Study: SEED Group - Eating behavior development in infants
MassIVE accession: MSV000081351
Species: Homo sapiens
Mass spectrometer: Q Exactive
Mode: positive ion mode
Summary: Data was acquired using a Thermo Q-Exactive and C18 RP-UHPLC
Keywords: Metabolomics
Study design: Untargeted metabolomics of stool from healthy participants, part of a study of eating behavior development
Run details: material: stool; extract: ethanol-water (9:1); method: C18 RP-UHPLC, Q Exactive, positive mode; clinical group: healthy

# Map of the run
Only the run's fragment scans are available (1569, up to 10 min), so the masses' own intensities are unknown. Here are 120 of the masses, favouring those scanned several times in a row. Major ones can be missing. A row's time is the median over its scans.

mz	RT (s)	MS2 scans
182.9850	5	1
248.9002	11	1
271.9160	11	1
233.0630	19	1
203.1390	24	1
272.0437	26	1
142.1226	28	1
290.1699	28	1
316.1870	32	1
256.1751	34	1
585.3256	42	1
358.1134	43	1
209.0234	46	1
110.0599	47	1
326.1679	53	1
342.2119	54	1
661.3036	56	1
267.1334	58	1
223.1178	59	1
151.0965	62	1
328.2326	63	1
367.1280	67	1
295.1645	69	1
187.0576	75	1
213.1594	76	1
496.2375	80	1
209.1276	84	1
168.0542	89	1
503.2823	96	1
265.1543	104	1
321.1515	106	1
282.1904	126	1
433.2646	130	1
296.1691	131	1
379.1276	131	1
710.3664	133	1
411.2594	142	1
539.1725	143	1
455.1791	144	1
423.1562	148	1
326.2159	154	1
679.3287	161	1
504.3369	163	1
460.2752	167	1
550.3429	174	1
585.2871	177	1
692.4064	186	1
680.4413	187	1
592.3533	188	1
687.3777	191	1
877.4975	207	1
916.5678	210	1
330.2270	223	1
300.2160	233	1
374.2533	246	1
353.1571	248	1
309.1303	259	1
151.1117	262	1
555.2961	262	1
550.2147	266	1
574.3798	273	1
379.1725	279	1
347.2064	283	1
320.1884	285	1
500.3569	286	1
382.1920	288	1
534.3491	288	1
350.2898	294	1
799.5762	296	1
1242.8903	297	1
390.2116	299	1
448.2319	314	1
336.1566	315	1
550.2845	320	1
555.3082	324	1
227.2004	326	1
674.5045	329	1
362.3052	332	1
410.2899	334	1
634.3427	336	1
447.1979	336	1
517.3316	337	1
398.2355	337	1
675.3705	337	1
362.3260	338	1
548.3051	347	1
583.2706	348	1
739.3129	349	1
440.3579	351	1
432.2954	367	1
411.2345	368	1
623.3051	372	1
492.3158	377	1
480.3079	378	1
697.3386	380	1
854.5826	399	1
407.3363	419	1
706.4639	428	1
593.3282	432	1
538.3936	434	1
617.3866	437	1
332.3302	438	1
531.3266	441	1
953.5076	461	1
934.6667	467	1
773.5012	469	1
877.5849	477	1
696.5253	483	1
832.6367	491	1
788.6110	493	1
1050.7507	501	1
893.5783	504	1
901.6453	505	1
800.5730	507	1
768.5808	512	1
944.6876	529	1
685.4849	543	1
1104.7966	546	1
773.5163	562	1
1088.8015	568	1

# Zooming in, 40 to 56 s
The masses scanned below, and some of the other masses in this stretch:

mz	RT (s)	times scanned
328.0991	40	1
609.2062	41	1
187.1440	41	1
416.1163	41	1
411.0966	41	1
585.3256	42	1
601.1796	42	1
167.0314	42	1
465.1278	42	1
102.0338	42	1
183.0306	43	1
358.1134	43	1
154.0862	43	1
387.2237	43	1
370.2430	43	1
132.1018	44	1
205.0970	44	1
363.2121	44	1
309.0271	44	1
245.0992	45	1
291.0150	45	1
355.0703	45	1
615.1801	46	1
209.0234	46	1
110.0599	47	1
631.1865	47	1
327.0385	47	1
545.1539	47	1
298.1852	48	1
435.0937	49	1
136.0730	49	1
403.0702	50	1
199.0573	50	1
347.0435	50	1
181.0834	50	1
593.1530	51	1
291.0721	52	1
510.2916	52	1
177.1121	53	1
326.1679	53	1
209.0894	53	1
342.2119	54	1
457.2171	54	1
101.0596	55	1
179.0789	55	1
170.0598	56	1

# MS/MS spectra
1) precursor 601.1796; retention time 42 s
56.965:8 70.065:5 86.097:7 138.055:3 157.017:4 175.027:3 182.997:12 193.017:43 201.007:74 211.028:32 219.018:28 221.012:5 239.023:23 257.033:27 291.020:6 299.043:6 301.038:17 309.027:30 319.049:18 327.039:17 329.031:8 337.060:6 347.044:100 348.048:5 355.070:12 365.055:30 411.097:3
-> By mass alone: 86.097 C5H12N+, 70.065 C4H8N+. No formula scored well. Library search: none.

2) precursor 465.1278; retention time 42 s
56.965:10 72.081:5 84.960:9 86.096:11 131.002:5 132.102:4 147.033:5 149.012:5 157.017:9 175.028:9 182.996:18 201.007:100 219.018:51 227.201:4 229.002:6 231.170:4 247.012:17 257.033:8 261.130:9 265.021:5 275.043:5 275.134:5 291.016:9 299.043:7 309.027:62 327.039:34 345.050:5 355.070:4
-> By mass alone: 86.096 C5H12N+. Candidate ion formulas, none certain: C16H25N4O10S+ 0.09. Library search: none.

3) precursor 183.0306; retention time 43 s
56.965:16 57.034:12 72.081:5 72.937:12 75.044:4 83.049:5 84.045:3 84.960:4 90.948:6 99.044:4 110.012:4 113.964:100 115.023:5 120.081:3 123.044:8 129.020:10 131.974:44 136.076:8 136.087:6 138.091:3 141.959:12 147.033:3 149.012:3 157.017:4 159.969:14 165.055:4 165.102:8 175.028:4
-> Likely iron adduct ion: FeC4H15O4+.

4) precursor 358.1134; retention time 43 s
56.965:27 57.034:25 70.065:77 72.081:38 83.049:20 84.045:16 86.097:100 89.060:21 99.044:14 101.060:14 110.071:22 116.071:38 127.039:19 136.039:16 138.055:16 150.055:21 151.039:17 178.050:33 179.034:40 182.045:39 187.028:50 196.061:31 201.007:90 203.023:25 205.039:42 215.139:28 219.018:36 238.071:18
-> Best ion formula, uncertain: C15H20NO9+.
Peak assignments: 238.071: C11H12NO5+ (C4H8O4 lost); 196.061: C9H10NO4+ (C6H10O5 lost); 182.045: C8H8NO4+ (C7H12O5 lost); 179.034: C9H7O4+ (C6H13NO5 lost); 178.050: C9H8NO3+ (C6H12O6 lost); 151.039: C8H7O3+; 150.055: C8H8NO2+; 138.055: C7H8NO2+; 136.039: C7H6NO2+; 127.039: C6H7O3+; 116.071: C5H10NO2+; 101.060: C5H9O2+; 99.044: C5H7O2+; 89.060: C4H9O2+; 86.097: C5H12N+; 84.045: C4H6NO+; 83.049: C5H7O+; 72.081: C4H10N+; 70.065: C4H8N+; 57.034: C3H5O+

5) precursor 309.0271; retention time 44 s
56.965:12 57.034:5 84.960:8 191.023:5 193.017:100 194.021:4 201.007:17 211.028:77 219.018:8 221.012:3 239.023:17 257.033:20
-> Likely metal adduct ion.

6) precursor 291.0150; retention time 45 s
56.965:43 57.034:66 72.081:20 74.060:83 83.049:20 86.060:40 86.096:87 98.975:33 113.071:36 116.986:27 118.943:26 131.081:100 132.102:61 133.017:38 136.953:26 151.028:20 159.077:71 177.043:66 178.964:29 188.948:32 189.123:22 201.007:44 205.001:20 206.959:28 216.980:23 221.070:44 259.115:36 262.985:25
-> Losses from the precursor: C2H4 to 262.985. By mass alone: 86.096 C5H12N+, 86.060 C4H8NO+, 83.049 C5H7O+, 74.060 C3H8NO+, 72.081 C4H10N+, 57.034 C3H5O+. Often a marker: 86.096 (leucine or isoleucine immonium); isomers are possible. No formula scored well. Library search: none.

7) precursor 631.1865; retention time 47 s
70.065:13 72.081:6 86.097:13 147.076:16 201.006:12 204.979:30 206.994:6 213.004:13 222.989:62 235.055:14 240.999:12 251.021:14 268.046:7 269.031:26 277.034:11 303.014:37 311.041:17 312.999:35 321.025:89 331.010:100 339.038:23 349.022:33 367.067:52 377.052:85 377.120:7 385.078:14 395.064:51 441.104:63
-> By mass alone: 147.076 C5H11N2O3+, 86.097 C5H12N+, 72.081 C4H10N+, 70.065 C4H8N+. No formula scored well. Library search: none.

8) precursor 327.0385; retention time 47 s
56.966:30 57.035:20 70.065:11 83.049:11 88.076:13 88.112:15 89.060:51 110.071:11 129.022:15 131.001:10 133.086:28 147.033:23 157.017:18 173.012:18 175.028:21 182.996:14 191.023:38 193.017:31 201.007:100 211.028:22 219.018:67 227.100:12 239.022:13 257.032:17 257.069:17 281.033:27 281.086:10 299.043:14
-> Likely metal adduct ion.

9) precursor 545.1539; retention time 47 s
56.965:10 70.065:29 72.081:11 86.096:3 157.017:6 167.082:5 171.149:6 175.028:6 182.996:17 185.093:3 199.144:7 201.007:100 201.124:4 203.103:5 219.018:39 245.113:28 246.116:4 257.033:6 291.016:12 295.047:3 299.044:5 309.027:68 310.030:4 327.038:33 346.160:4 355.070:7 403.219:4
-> By mass alone: 171.149 C9H19N2O+, 167.082 C8H11N2O2+, 72.081 C4H10N+, 70.065 C4H8N+. Often a marker: 70.065 (proline immonium); isomers are possible. No formula scored well. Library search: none.

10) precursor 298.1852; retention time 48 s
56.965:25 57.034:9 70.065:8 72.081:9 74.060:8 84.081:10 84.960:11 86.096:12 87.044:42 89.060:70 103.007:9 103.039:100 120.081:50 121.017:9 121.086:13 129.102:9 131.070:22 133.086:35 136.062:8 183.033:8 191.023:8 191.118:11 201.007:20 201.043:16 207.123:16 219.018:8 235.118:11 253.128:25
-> Best ion formula, uncertain: C12H28NO7+. This scan alone may not settle the call.
Peak assignments: 253.128: C10H21O7+ (C2H7N lost); 235.118: C10H19O6+; 207.123: C9H19O5+ (C3H9NO2 lost); 131.070: C6H11O3+; 103.039: C4H7O3+; 89.060: C4H9O2+; 87.044: C4H7O2+; 57.034: C3H5O+

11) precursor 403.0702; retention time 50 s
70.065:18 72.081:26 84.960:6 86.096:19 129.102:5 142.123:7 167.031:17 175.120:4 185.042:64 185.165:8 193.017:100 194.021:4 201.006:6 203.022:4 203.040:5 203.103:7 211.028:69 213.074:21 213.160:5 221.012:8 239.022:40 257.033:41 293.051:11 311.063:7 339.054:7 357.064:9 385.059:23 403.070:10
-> Losses from the precursor: H2O to 385.059. Candidate ion formulas, none certain: C17H15N4O6S+ 0.57. The first would be C17H14N4O6S as [M+H]+. Under C17H15N4O6S+: peaks explained: 385.059 C17H13N4O5S+, 357.064 C16H13N4O4S+, 339.054 C16H11N4O3S+, 293.051 C11H9N4O6+, 257.033 C8H9N4O4S+, 239.022 C8H7N4O3S+, 221.012 C7H9O6S+, 213.074 C14H13S+, 203.040 C5H7N4O5+, 185.042 C12H9S+, 70.065 C4H8N+. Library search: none.

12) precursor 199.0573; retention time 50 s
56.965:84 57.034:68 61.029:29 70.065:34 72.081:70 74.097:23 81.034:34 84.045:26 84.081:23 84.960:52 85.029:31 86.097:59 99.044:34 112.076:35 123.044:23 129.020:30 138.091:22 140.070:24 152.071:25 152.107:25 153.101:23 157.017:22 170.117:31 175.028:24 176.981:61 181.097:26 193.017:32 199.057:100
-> By mass alone: 99.044 C5H7O2+, 85.029 C4H5O2+, 61.029 C2H5O2+, 57.034 C3H5O+. No formula scored well. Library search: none.

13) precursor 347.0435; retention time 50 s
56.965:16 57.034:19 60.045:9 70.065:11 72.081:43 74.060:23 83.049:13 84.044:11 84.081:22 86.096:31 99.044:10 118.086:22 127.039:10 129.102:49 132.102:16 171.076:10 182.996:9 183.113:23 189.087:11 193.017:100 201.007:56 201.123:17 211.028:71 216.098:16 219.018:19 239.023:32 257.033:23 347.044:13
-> By mass alone: 132.102 C6H14NO2+, 129.102 C6H13N2O+, 127.039 C6H7O3+, 118.086 C5H12NO2+, 99.044 C5H7O2+, 86.096 C5H12N+, 84.081 C5H10N+, 84.044 C4H6NO+, 83.049 C5H7O+, 74.060 C3H8NO+, 72.081 C4H10N+, 70.065 C4H8N+, 60.045 C2H6NO+, 57.034 C3H5O+. Often a marker: 86.096 (leucine or isoleucine immonium), 84.081 (lysine or pipecolate immonium); isomers are possible. No formula scored well. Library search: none.

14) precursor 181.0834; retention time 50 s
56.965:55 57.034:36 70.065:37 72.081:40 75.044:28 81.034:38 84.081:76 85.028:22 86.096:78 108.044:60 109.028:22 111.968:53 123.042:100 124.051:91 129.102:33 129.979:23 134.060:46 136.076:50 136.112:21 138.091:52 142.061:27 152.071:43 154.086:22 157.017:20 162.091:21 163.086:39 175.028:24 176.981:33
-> By mass alone: 152.071 C8H10NO2+, 142.061 C5H8N3O2+, 136.076 C8H10NO+, 124.051 C5H6N3O+, 109.028 C6H5O2+, 108.044 C6H6NO+, 85.028 C4H5O2+, 75.044 C3H7O2+, 72.081 C4H10N+, 70.065 C4H8N+, 57.034 C3H5O+. Often a marker: 136.076 (tyrosine immonium), 70.065 (proline immonium); isomers are possible. No formula scored well. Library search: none.

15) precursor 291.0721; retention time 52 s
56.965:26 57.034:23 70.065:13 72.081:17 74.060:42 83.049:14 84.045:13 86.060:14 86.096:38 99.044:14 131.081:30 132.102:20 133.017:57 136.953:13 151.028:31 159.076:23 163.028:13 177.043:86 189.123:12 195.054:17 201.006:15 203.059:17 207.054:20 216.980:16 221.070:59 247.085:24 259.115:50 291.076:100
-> Likely calcium adduct ion: CaC8H20O7Na+.

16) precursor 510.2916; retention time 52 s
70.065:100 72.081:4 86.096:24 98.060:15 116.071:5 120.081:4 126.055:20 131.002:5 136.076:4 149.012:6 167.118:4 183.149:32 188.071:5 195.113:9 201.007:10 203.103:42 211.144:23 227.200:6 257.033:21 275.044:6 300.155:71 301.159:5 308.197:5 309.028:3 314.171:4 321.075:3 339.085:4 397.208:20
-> Likely formula C24H39N5O7 ([M+H]+, ion C24H40N5O7+). Class: Polypeptides.
Peak assignments: 397.208: C18H29N4O6+ (C6H11NO lost); 308.197: C16H26N3O3+; 300.155: C13H22N3O5+; 227.200: C14H27O2+; 211.144: C11H19N2O2+; 203.103: C8H15N2O4+; 195.113: C10H15N2O2+; 188.071: C11H10NO2+; 183.149: C10H19N2O+; 167.118: C9H15N2O+; 126.055: C6H8NO2+; 120.081: C8H10N+; 116.071: C5H10NO2+; 98.060: C5H8NO+; 86.096: C5H12N+; 72.081: C4H10N+; 70.065: C4H8N+

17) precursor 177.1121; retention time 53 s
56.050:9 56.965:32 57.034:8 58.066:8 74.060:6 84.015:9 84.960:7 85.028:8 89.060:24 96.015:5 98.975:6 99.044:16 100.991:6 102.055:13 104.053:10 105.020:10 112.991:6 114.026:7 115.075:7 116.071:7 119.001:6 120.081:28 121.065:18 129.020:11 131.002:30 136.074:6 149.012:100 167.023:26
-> By mass alone: 120.081 C8H10N+, 116.071 C5H10NO2+, 115.075 C6H11O2+, 102.055 C4H8NO2+, 89.060 C4H9O2+, 58.066 C3H8N+, 57.034 C3H5O+, 56.050 C3H6N+. Often a marker: 120.081 (phenylalanine immonium), 89.060 (polyethylene glycol unit); isomers are possible. No formula scored well. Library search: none.

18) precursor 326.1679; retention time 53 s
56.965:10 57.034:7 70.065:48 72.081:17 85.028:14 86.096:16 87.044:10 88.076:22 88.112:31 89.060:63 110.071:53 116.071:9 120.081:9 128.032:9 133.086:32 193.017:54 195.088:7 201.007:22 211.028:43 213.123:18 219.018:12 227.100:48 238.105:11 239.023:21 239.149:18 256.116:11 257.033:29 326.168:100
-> Best ion formula, uncertain: C13H25N3NaO5+. Another ion of the same compound would help confirm this.
Peak assignments: 326.168: C13H25N3NaO5+ (precursor); 256.116: C10H19NNaO5+ (C3H6N2 lost); 238.105: C10H17NNaO4+ (C3H8N2O lost); 227.100: C8H16N2NaO4+ (C5H9NO lost); 213.123: C10H17N2O3+ (C3H8NNaO2 lost); 128.032: C3H7NNaO3+ (C10H18N2O2 lost); 120.081: C8H10N+; 116.071: C5H10NO2+; 110.071: C5H8N3+; 89.060: C4H9O2+; 88.112: C5H14N+; 88.076: C4H10NO+; 87.044: C4H7O2+; 86.096: C5H12N+; 85.028: C4H5O2+; 72.081: C4H10N+; 70.065: C4H8N+; 57.034: C3H5O+

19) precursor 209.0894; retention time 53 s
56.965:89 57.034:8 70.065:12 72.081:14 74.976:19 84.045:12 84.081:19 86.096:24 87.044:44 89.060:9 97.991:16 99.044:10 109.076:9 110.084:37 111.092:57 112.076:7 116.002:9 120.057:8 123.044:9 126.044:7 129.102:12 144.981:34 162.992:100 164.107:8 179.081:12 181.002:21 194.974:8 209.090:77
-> By mass alone: 129.102 C6H13N2O+, 112.076 C6H10NO+, 111.092 C6H11N2+, 109.076 C6H9N2+, 99.044 C5H7O2+, 89.060 C4H9O2+, 87.044 C4H7O2+, 86.096 C5H12N+, 84.081 C5H10N+, 84.045 C4H6NO+, 72.081 C4H10N+, 70.065 C4H8N+, 57.034 C3H5O+. Often a marker: 86.096 (leucine or isoleucine immonium), 84.081 (lysine or pipecolate immonium); isomers are possible. No formula scored well. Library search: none.

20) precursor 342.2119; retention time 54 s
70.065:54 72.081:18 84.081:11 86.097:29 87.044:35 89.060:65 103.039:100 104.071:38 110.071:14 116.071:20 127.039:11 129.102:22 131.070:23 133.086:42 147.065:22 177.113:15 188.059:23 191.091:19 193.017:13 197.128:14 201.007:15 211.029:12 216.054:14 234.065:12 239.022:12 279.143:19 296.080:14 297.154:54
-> Best ion formula, uncertain: C14H32NO8+.
Peak assignments: 297.154: C12H25O8+ (C2H7N lost); 177.113: C8H17O4+ (C6H15NO4 lost); 147.065: C6H11O4+; 131.070: C6H11O3+; 127.039: C6H7O3+; 103.039: C4H7O3+; 89.060: C4H9O2+; 87.044: C4H7O2+

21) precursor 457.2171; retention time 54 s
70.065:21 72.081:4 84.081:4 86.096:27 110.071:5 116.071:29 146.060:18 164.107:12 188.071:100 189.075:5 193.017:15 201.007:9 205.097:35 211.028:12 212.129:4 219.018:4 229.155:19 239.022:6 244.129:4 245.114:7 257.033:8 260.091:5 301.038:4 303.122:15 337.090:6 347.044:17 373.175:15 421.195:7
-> Best ion formula, uncertain: C21H33N2O9+. This scan alone may not settle the call.
Peak assignments: 373.175: C20H25N2O5+; 229.155: C11H21N2O3+; 212.129: C11H18NO3+; 205.097: C11H13N2O2+; 188.071: C11H10NO2+; 164.107: C10H14NO+; 146.060: C9H8NO+; 116.071: C5H10NO2+; 86.096: C5H12N+; 84.081: C5H10N+; 72.081: C4H10N+; 70.065: C4H8N+

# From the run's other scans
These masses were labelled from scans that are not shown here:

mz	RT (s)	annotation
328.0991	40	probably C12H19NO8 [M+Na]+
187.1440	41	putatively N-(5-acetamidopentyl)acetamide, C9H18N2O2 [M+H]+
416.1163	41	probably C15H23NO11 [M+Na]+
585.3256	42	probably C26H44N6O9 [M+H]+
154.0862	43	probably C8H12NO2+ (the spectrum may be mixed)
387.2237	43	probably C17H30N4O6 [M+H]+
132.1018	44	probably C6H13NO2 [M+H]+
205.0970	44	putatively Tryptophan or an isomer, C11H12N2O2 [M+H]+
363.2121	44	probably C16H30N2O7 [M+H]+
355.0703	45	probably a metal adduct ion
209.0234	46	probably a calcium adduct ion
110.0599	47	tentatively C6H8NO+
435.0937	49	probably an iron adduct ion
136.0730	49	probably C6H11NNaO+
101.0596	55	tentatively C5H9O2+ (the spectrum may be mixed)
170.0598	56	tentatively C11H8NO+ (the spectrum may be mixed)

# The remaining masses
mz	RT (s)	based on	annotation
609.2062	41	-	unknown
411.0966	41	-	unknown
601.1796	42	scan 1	unknown
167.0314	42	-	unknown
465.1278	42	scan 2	unknown
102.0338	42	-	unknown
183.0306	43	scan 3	probably an iron adduct ion
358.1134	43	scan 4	tentatively C15H20NO9+
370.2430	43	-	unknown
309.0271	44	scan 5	probably a metal adduct ion
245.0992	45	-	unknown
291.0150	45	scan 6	unknown
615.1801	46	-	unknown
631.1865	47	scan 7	unknown
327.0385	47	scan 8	probably a metal adduct ion
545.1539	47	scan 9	unknown
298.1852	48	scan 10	tentatively C12H28NO7+
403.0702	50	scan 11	unknown
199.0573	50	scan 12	unknown
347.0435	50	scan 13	unknown
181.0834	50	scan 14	unknown
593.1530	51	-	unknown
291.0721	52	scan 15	probably a calcium adduct ion
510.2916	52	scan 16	probably C24H39N5O7 [M+H]+
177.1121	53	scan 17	unknown
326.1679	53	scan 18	tentatively C13H25N3NaO5+
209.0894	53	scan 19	unknown
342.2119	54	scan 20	tentatively C14H32NO8+
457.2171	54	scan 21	tentatively C21H33N2O9+
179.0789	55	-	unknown